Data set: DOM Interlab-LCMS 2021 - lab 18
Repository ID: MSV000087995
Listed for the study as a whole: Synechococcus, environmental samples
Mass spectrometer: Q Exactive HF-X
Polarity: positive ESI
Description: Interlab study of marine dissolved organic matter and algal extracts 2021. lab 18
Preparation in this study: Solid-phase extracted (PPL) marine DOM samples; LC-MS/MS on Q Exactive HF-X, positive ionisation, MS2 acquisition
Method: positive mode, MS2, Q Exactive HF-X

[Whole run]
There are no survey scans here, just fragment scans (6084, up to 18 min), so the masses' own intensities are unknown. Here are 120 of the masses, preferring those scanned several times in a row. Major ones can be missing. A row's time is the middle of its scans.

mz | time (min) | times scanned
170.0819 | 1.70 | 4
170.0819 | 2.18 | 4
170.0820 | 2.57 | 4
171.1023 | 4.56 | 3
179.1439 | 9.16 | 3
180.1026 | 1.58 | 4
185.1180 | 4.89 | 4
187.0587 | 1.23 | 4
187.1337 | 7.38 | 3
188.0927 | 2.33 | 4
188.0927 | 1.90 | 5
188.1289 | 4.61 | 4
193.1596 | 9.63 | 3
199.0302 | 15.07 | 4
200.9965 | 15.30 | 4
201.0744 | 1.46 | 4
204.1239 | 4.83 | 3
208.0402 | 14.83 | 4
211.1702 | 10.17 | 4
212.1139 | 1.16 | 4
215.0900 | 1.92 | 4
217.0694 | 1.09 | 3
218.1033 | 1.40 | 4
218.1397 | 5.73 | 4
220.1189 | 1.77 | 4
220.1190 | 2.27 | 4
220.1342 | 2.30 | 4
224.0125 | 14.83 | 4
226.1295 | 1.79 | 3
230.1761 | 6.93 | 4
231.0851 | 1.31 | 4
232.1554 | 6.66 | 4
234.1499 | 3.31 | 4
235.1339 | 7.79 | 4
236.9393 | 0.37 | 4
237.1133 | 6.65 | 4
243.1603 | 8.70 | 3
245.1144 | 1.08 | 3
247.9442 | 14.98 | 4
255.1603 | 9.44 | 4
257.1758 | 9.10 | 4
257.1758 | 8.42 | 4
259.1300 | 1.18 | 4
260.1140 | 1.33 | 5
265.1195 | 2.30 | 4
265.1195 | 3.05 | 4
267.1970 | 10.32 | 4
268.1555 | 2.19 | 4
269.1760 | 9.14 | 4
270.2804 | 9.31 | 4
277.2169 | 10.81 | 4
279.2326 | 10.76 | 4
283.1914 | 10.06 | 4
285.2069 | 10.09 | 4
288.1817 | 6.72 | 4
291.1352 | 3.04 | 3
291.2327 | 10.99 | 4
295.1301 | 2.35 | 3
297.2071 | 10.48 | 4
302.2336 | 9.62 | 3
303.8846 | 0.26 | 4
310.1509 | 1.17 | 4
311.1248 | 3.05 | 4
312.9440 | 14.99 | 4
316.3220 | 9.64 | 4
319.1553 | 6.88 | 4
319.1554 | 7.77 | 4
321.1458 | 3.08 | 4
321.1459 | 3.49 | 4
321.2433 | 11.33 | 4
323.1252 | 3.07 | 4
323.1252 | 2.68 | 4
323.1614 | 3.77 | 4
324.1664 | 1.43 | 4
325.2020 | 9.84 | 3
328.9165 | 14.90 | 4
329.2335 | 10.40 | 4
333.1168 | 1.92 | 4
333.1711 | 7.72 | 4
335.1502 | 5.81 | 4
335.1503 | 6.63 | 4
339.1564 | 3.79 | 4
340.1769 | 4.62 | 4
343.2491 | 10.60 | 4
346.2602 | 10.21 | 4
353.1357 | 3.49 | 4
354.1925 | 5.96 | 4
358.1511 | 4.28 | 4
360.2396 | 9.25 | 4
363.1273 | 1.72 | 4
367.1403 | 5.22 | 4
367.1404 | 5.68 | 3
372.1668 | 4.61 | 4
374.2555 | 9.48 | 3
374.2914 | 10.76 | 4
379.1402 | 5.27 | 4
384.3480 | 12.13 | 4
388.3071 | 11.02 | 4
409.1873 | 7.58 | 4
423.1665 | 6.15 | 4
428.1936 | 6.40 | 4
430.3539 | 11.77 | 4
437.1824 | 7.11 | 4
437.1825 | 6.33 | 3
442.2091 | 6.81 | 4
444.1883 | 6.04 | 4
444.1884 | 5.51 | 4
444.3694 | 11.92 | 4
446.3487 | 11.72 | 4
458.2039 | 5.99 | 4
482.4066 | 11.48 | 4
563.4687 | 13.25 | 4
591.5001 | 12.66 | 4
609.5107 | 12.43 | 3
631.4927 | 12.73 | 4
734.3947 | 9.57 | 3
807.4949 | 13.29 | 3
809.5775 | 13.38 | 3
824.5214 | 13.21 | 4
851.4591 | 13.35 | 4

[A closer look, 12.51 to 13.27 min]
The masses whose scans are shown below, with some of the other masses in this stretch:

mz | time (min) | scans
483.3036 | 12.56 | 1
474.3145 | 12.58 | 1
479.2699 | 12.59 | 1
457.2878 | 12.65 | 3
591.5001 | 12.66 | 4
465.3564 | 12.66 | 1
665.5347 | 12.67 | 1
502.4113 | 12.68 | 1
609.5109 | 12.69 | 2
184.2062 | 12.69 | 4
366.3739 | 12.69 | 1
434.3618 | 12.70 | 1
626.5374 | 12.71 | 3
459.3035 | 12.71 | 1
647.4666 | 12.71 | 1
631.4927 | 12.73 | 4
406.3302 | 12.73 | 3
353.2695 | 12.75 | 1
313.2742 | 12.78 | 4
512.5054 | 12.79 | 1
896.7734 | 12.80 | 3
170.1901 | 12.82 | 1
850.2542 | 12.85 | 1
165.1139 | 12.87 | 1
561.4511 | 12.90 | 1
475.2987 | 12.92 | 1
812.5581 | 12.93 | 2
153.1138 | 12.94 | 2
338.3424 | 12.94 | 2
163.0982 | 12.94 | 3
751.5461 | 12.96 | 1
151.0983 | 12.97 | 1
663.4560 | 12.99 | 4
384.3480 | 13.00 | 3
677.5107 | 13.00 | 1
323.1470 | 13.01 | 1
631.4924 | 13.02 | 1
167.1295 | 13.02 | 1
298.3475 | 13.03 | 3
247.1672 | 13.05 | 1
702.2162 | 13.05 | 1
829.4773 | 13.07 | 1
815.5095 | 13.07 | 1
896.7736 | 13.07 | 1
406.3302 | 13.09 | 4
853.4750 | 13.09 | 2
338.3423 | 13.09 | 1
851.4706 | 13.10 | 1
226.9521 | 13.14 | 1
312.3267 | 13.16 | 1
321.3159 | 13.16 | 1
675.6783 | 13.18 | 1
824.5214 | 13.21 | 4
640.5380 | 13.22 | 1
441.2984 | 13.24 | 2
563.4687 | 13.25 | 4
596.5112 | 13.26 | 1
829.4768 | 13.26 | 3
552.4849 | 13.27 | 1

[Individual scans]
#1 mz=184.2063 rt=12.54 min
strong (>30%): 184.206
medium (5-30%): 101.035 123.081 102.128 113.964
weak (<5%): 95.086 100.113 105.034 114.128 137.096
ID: Ion formula probably C12H26N+.

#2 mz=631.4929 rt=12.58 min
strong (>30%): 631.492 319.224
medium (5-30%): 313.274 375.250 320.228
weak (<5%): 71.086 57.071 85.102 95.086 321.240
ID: Ion formula probably C37H68NaO6+.
Fragment ions:
m/z 57.071 C4H9+
m/z 71.086 C5H11+
m/z 85.102 C6H13+
m/z 95.086 C7H11+
m/z 313.274 C19H37O3+
m/z 319.224 C18H32NaO3+
m/z 321.240 C18H34NaO3+
m/z 375.250 C21H36NaO4+
m/z 631.492 precursor

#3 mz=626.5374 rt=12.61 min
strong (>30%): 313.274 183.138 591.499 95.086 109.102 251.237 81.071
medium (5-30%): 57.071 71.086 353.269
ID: C37H72NO6+; most likely C37H68O6 as [M+NH4]+. No structure assigned. Estimated probability 0.97. Likely class: Glycerolipids.
Fragment ions:
m/z 57.071 C4H9+
m/z 71.086 C5H11+
m/z 81.071 C6H9+
m/z 95.086 C7H11+
m/z 109.102 C8H13+
m/z 183.138 C11H19O2+
m/z 251.237 C17H31O+
m/z 313.274 C19H37O3+
m/z 353.269 C21H37O4+
m/z 591.499 C37H67O5+

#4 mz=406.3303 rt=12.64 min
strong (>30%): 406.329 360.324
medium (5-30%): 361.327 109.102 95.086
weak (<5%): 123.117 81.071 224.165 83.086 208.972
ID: Ion formula probably C23H45NNaO3+. Another ion of the same compound would help confirm this. Estimated probability 0.89.
Fragment ions:
m/z 81.071 C6H9+
m/z 83.086 C6H11+
m/z 95.086 C7H11+
m/z 109.102 C8H13+
m/z 123.117 C9H15+
m/z 224.165 C13H22NO2+
m/z 360.324 C22H43NNaO+
m/z 406.329 precursor

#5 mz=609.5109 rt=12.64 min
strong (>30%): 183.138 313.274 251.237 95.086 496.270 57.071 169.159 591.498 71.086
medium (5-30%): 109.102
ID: Elutes with scan 3, and together they fit one molecule, C37H68O6, as [M+NH4]+ there and [M+H]+ here. So this ion is probably C37H69O6+.
Fragment ions:
m/z 57.071 C4H9+
m/z 71.086 C5H11+
m/z 95.086 C7H11+
m/z 109.102 C8H13+
m/z 169.159 C11H21O+
m/z 183.138 C11H19O2+
m/z 251.237 C17H31O+
m/z 313.274 C19H37O3+
m/z 591.498 C37H67O5+

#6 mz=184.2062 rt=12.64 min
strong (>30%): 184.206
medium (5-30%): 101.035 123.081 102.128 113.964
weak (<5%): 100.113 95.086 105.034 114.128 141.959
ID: Ion formula probably C12H26N+.

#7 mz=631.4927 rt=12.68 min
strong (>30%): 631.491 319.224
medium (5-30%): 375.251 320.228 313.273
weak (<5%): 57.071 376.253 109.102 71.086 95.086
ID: Elutes with scan 3, and the two masses fit one molecule, C37H68O6, as [M+NH4]+ there and [M+Na]+ here. That would make the ion C37H68NaO6+.
Fragment ions:
m/z 57.071 C4H9+
m/z 71.086 C5H11+
m/z 109.102 C8H13+
m/z 313.273 C19H37O3+
m/z 319.224 C18H32NaO3+
m/z 375.251 C21H36NaO4+
m/z 631.491 precursor

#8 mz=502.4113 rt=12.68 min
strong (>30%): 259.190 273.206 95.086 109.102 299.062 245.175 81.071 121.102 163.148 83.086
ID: Low-mass fragments fit 163.148 C12H19+, 121.102 C9H13+, 109.102 C8H13+, 95.086 C7H11+, 83.086 C6H11+, 81.071 C6H9+. No formula scored well. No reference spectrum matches.

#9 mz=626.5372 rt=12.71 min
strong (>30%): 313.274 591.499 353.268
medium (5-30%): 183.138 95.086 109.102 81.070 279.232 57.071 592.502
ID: C37H72NO6+; most likely C37H68O6 as [M+NH4]+. No structure assigned. Estimated probability 0.99. Likely class: Glycerolipids.
Fragment ions:
m/z 57.071 C4H9+
m/z 81.070 C6H9+
m/z 95.086 C7H11+
m/z 109.102 C8H13+
m/z 183.138 C11H19O2+
m/z 279.232 C18H31O2+
m/z 313.274 C19H37O3+
m/z 353.268 C21H37O4+
m/z 591.499 C37H67O5+

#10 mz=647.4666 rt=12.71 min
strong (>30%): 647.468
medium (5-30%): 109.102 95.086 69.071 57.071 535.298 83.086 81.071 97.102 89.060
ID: Elutes with scan 3, and together they fit one molecule, C37H68O6, as [M+NH4]+ there and [M+K]+ here. That would make the ion C37H68KO6+.
Fragment ions:
m/z 57.071 C4H9+
m/z 69.071 C5H9+
m/z 81.071 C6H9+
m/z 83.086 C6H11+
m/z 95.086 C7H11+
m/z 97.102 C7H13+
m/z 109.102 C8H13+
m/z 647.468 precursor

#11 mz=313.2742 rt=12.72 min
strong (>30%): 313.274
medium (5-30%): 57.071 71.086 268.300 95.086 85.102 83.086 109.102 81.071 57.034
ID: Probably MG 16:0, C19H38O4, as [M+H-H2O]+. Estimated probability 0.83.
Fragment ions:
m/z 57.034 C3H5O+
m/z 57.071 C4H9+
m/z 71.086 C5H11+
m/z 81.071 C6H9+
m/z 83.086 C6H11+
m/z 85.102 C6H13+
m/z 95.086 C7H11+
m/z 109.102 C8H13+
m/z 313.274 precursor

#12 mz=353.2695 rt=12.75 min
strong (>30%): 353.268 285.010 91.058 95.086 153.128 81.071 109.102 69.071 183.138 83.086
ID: Ion formula probably C21H37O4+. Estimated probability 0.85.
Fragment ions:
m/z 69.071 C5H9+
m/z 81.071 C6H9+
m/z 83.086 C6H11+
m/z 95.086 C7H11+
m/z 109.102 C8H13+
m/z 153.128 C10H17O+
m/z 183.138 C11H19O2+
m/z 353.268 precursor

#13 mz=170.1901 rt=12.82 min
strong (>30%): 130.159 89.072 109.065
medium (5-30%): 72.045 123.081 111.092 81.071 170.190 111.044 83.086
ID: Ion formula probably C11H24N+. Some main peaks are unassigned, so the spectrum may be mixed.

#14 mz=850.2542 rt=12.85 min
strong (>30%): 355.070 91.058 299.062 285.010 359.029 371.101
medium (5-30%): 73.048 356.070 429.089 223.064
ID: No formula scored well. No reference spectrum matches.

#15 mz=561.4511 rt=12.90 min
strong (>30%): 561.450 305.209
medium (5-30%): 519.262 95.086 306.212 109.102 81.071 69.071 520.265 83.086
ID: Low-mass fragments fit 109.102 C8H13+, 95.086 C7H11+, 83.086 C6H11+, 81.071 C6H9+, 69.071 C5H9+. No formula scored well. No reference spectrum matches.

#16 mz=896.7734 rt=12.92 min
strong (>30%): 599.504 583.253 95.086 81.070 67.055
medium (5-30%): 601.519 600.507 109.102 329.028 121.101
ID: triacylglycerol; TG 54:6; C57H98O6; [M+NH4]+.
Fragment ions:
m/z 67.055 C5H7+
m/z 81.070 C6H9+
m/z 95.086 C7H11+
m/z 109.102 C8H13+
m/z 121.101 C9H13+
m/z 599.504 C39H67O4+
m/z 601.519 C39H69O4+

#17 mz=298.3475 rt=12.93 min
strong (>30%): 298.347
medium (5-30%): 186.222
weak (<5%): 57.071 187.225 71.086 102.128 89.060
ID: Ion formula C20H44N+; adduct and structure open. Estimated probability 0.97. Likely class: Organonitrogen compounds.
Fragment ions:
m/z 57.071 C4H9+
m/z 71.086 C5H11+
m/z 102.128 C6H16N+
m/z 186.222 C12H28N+
m/z 298.347 precursor

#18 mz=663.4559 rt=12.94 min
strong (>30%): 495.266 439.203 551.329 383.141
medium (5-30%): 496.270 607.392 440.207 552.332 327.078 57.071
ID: [M+H]+ of Tris(2,4-di-tert-butylphenyl)phosphate (C42H63O4P); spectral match. CC(C)(C)c1ccc(OP(=O)(Oc2ccc(C(C)(C)C)cc2C(C)(C)C)Oc2ccc(C(C)(C)C)cc2C(C)(C)C)c(C(C)(C)C)c1. (Organic acids and derivatives / Organic phosphoric acids and derivatives).
Fragment ions:
m/z 327.078 C18H16O4P+
m/z 383.141 C22H24O4P+
m/z 439.203 C26H32O4P+
m/z 495.266 C30H40O4P+
m/z 551.329 C34H48O4P+
m/z 607.392 C38H56O4P+

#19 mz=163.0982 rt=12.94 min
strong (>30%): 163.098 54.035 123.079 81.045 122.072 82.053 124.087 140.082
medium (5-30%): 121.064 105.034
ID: Ion formula C8H11N4+; adduct and structure open. Estimated probability 1.00.
Fragment ions:
m/z 54.035 C3H4N+
m/z 81.045 C4H5N2+
m/z 121.064 C6H7N3+•
m/z 122.072 C6H8N3+
m/z 123.079 C6H9N3+•
m/z 124.087 C6H10N3+
m/z 163.098 precursor

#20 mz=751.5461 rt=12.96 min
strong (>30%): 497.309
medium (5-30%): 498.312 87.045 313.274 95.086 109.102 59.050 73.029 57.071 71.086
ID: Low-mass fragments fit 109.102 C8H13+, 95.086 C7H11+, 87.045 C4H7O2+, 73.029 C3H5O2+, 71.086 C5H11+, 59.050 C3H7O+, 57.071 C4H9+. No formula scored well. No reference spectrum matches.

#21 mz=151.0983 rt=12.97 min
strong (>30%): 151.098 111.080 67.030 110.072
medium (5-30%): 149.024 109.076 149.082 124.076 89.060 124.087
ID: Ion formula C7H11N4+; adduct and structure open. Estimated probability 0.98.
Fragment ions:
m/z 67.030 C3H3N2+
m/z 109.076 C6H9N2+
m/z 110.072 C5H8N3+
m/z 124.087 C6H10N3+
m/z 151.098 precursor

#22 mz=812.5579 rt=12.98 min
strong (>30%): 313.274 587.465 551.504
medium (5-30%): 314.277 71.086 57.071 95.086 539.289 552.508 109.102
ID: The fragments point to sulfoquinovosyldiacylglycerol: SQDG 16:0_16:0, C41H78O12S, [M+NH4]+.
Fragment ions:
m/z 57.071 C4H9+
m/z 71.086 C5H11+
m/z 95.086 C7H11+
m/z 109.102 C8H13+
m/z 313.274 C19H37O3+
m/z 539.289 C25H47O10S+
m/z 551.504 C35H67O4+

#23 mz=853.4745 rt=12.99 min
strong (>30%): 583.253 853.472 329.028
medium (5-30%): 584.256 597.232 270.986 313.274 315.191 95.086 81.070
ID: Low-mass fragments fit 95.086 C7H11+, 81.070 C6H9+. No formula scored well. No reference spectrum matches.

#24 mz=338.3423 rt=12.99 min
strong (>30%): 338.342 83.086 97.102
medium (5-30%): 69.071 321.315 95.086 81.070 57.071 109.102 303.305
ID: Ion formula C22H44NO+; adduct and structure open. Estimated probability 1.00. Likely class: Fatty Acyls.
Fragment ions:
m/z 57.071 C4H9+
m/z 69.071 C5H9+
m/z 81.070 C6H9+
m/z 83.086 C6H11+
m/z 95.086 C7H11+
m/z 97.102 C7H13+
m/z 109.102 C8H13+
m/z 303.305 C22H39+
m/z 321.315 C22H41O+
m/z 338.342 precursor

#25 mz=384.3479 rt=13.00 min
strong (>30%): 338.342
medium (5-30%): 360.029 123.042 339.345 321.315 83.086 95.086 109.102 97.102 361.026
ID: Ion formula C23H46NO3+; adduct and structure open. Estimated probability 0.99.
Fragment ions:
m/z 83.086 C6H11+
m/z 95.086 C7H11+
m/z 97.102 C7H13+
m/z 109.102 C8H13+
m/z 321.315 C22H41O+
m/z 338.342 C22H44NO+

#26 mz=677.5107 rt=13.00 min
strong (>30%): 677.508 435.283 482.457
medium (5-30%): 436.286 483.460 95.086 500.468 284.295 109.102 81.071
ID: Ion formula probably C37H70N2NaO7+. Estimated probability 0.57.
Fragment ions:
m/z 81.071 C6H9+
m/z 95.086 C7H11+
m/z 109.102 C8H13+
m/z 284.295 C18H38NO+
m/z 435.283 C22H40N2NaO5+
m/z 482.457 C30H60NO3+
m/z 500.468 C30H62NO4+
m/z 677.508 precursor
Structure candidates for C37H70N2O7 [M+Na]+, most likely first:
38% CC(C)CCCCCCCCCCCC(=O)OC(CCCCCCCCCCCC(C)C)CC(=O)NCC(=O)NC(CO)C(=O)O
5% NAGlySer 15:0/17:0, CCCCCCCCCCCCCCC(=O)OC(CCCCCCCC)CCCCCCCC(=O)NCC(=O)NC(CO)C(=O)O
57% other

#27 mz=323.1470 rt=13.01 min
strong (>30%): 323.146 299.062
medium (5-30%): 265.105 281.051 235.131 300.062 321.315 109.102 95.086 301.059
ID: Low-mass fragments fit 109.102 C8H13+, 95.086 C7H11+. No formula scored well. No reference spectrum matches.

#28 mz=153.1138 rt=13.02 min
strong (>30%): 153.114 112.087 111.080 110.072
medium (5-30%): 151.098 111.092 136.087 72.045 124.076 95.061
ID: Ion formula C7H13N4+; adduct and structure open. Estimated probability 0.99.
Fragment ions:
m/z 95.061 C5H7N2+
m/z 110.072 C5H8N3+
m/z 111.092 C6H11N2+
m/z 112.087 C5H10N3+
m/z 136.087 C7H10N3+
m/z 153.114 precursor

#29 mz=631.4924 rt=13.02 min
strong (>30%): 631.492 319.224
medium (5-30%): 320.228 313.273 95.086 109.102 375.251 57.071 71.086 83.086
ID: Ion formula probably C37H68NaO6+.
Fragment ions:
m/z 57.071 C4H9+
m/z 71.086 C5H11+
m/z 83.086 C6H11+
m/z 95.086 C7H11+
m/z 109.102 C8H13+
m/z 313.273 C19H37O3+
m/z 319.224 C18H32NaO3+
m/z 375.251 C21H36NaO4+
m/z 631.492 precursor

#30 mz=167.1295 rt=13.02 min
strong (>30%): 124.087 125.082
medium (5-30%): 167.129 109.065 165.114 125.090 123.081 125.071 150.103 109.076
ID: C8H15N4+; most likely C8H14N4 as [M+H]+. No structure assigned. Estimated probability 0.94.
Fragment ions:
m/z 109.076 C6H9N2+
m/z 124.087 C6H10N3+
m/z 125.082 C5H9N4+
m/z 150.103 C8H12N3+
m/z 167.129 precursor

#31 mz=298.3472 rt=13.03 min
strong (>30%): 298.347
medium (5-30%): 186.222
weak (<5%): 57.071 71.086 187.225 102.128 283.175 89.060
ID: Ion formula C20H44N+; adduct and structure open. Estimated probability 1.00. Likely class: Organonitrogen compounds.
Fragment ions:
m/z 57.071 C4H9+
m/z 71.086 C5H11+
m/z 102.128 C6H16N+
m/z 186.222 C12H28N+
m/z 298.347 precursor

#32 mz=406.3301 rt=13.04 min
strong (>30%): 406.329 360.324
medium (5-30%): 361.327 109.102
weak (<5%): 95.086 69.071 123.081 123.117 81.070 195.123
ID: Ion formula C23H45NNaO3+; adduct and structure open. Another ion of the same compound would help confirm this. Estimated probability 0.93.
Fragment ions:
m/z 69.071 C5H9+
m/z 81.070 C6H9+
m/z 95.086 C7H11+
m/z 109.102 C8H13+
m/z 123.081 C8H11O+
m/z 123.117 C9H15+
m/z 360.324 C22H43NNaO+
m/z 406.329 precursor

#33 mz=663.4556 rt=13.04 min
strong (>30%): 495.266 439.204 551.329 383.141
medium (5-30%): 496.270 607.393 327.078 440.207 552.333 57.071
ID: Putatively Tris(2,4-di-tert-butylphenyl)phosphate (C42H63O4P, [M+H]+): CC(C)(C)c1ccc(OP(=O)(Oc2ccc(C(C)(C)C)cc2C(C)(C)C)Oc2ccc(C(C)(C)C)cc2C(C)(C)C)c(C(C)(C)C)c1. (Organic phosphoric acids and derivatives).
Fragment ions:
m/z 327.078 C18H16O4P+
m/z 383.141 C22H24O4P+
m/z 439.204 C26H32O4P+
m/z 495.266 C30H40O4P+
m/z 551.329 C34H48O4P+
m/z 607.393 C38H56O4P+

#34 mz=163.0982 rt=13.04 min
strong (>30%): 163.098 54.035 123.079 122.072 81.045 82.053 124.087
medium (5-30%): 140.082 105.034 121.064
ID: Ion formula C8H11N4+; adduct and structure open. Estimated probability 1.00.
Fragment ions:
m/z 54.035 C3H4N+
m/z 81.045 C4H5N2+
m/z 121.064 C6H7N3+•
m/z 122.072 C6H8N3+
m/z 123.079 C6H9N3+•
m/z 124.087 C6H10N3+
m/z 163.098 precursor

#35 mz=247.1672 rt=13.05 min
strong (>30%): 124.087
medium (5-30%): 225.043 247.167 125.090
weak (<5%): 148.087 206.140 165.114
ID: Ion formula C12H19N6+; adduct and structure open. This scan alone may not settle the call. Estimated probability 0.93.
Fragment ions:
m/z 124.087 C6H10N3+
m/z 247.167 precursor

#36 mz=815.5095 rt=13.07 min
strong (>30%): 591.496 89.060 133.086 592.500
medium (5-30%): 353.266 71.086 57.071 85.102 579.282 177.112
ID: Low-mass fragments fit 89.060 C4H9O2+, 85.102 C6H13+, 71.086 C5H11+, 57.071 C4H9+. Often a marker: 89.060 (polyethylene glycol unit); isomers are possible. No formula scored well. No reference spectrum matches.

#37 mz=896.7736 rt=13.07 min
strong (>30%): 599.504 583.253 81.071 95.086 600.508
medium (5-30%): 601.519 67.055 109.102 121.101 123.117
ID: Lipid: TG 54:6 (C57H98O6, [M+NH4]+). Sum composition; the individual chains are not resolved.
Fragment ions:
m/z 67.055 C5H7+
m/z 81.071 C6H9+
m/z 95.086 C7H11+
m/z 109.102 C8H13+
m/z 121.101 C9H13+
m/z 123.117 C9H15+
m/z 599.504 C39H67O4+
m/z 601.519 C39H69O4+

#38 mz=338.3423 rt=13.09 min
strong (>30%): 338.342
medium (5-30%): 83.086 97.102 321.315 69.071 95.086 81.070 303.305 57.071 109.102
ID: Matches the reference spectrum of FA 22:1 amide: C22H43NO, ion [M+H]+. Belongs to fatty acid amide.
Fragment ions:
m/z 57.071 C4H9+
m/z 69.071 C5H9+
m/z 81.070 C6H9+
m/z 83.086 C6H11+
m/z 95.086 C7H11+
m/z 97.102 C7H13+
m/z 109.102 C8H13+
m/z 303.305 C22H39+
m/z 321.315 C22H41O+
m/z 338.342 precursor

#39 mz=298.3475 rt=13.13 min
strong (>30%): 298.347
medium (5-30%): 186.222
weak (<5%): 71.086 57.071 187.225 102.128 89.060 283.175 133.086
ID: Ion formula C20H44N+; adduct and structure open. Estimated probability 0.97. Likely class: Organonitrogen compounds.
Fragment ions:
m/z 57.071 C4H9+
m/z 71.086 C5H11+
m/z 102.128 C6H16N+
m/z 186.222 C12H28N+
m/z 298.347 precursor

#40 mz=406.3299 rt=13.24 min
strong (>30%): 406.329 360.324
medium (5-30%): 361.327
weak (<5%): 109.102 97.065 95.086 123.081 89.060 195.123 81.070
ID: Ion formula C23H45NNaO3+; adduct and structure open. Another ion of the same compound would help confirm this. Estimated probability 0.90.
Fragment ions:
m/z 81.070 C6H9+
m/z 95.086 C7H11+
m/z 97.065 C6H9O+
m/z 109.102 C8H13+
m/z 123.081 C8H11O+
m/z 360.324 C22H43NNaO+
m/z 406.329 precursor

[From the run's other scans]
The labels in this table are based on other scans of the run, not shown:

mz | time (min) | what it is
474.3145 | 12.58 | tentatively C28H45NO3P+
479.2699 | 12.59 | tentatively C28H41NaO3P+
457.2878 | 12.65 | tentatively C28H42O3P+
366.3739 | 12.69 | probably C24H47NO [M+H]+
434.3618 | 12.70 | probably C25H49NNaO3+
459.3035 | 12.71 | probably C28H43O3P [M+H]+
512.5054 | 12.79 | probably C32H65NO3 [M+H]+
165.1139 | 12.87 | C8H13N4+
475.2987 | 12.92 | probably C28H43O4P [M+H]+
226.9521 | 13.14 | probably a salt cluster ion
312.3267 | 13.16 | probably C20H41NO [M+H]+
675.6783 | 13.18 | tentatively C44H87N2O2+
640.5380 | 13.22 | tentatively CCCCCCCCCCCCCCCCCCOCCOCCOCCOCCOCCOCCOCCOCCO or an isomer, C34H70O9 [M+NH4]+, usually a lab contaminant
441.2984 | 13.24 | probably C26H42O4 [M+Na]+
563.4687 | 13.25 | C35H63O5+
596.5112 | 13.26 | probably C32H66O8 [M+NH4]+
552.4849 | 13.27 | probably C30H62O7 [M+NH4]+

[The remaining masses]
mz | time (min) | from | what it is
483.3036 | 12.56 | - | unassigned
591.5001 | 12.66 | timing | probably [M+H-H2O]+ of the molecule that gives 609.5109 (C37H68O6)
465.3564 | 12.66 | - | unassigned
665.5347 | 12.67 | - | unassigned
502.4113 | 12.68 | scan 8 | unassigned
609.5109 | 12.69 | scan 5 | probably C37H68O6 [M+H]+
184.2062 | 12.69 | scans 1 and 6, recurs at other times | tentatively C12H26N+ (perhaps background, or a peak's tail)
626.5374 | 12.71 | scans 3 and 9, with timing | probably [M+NH4]+ of the molecule that gives 609.5109 (C37H68O6)
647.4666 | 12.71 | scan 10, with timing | probably [M+K]+ of the molecule that gives 609.5109 (C37H68O6)
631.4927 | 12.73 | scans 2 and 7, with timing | probably [M+Na]+ of the molecule that gives 609.5109 (C37H68O6)
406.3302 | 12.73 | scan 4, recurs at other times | tentatively C23H45NNaO3+ (perhaps background, or a peak's tail)
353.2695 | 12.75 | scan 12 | tentatively C21H37O4+
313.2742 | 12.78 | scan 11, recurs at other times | likely MG 16:0, C19H38O4 [M+H-H2O]+ (perhaps background, or a peak's tail)
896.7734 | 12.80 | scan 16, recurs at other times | TG 54:6, C57H98O6 [M+NH4]+ (perhaps background, or a peak's tail)
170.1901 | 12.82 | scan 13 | tentatively C11H24N+ (the spectrum may be mixed)
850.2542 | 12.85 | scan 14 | unassigned
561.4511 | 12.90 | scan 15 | unassigned
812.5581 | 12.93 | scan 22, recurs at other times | SQDG 16:0_16:0, C41H78O12S [M+NH4]+ (perhaps background, or a peak's tail)
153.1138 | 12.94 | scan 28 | C7H13N4+
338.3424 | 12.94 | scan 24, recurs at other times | C22H44NO+ (perhaps background, or a peak's tail)
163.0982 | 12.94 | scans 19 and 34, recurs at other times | C8H11N4+ (perhaps background, or a peak's tail)
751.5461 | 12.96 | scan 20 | unassigned
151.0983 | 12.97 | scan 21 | C7H11N4+
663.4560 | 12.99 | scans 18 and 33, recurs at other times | putatively Tris(2,4-di-tert-butylphenyl)phosphate, C42H63O4P [M+H]+, usually a lab contaminant (perhaps background, or a peak's tail)
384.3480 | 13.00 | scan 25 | C23H46NO3+
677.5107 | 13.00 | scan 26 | tentatively C37H70N2NaO7+
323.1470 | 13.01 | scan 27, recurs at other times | unassigned (perhaps background, or a peak's tail)
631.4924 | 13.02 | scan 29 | tentatively C37H68NaO6+
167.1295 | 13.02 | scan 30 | probably C8H14N4 [M+H]+
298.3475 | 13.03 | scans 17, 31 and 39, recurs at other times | C20H44N+ (perhaps background, or a peak's tail)
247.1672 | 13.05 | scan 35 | probably C12H19N6+
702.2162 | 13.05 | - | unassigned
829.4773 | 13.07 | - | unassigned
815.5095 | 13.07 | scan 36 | unassigned
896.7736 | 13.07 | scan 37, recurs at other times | TG 54:6, C57H98O6 [M+NH4]+ (perhaps background, or a peak's tail)
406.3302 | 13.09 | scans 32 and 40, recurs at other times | probably C23H45NNaO3+ (perhaps background, or a peak's tail)
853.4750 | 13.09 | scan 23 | unassigned
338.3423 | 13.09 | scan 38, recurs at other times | putatively FA 22:1 amide, C22H43NO [M+H]+, usually a lab contaminant (perhaps background, or a peak's tail)
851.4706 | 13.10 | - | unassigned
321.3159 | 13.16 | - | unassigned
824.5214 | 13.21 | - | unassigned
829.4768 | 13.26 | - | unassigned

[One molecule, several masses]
- At 12.69 min, 5 masses probably come from one molecule, C37H68O6: 609.5109 [M+H]+, 631.4927 [M+Na]+, 626.5374 [M+NH4]+, 647.4666 [M+K]+ and 591.5001 [M+H-H2O]+.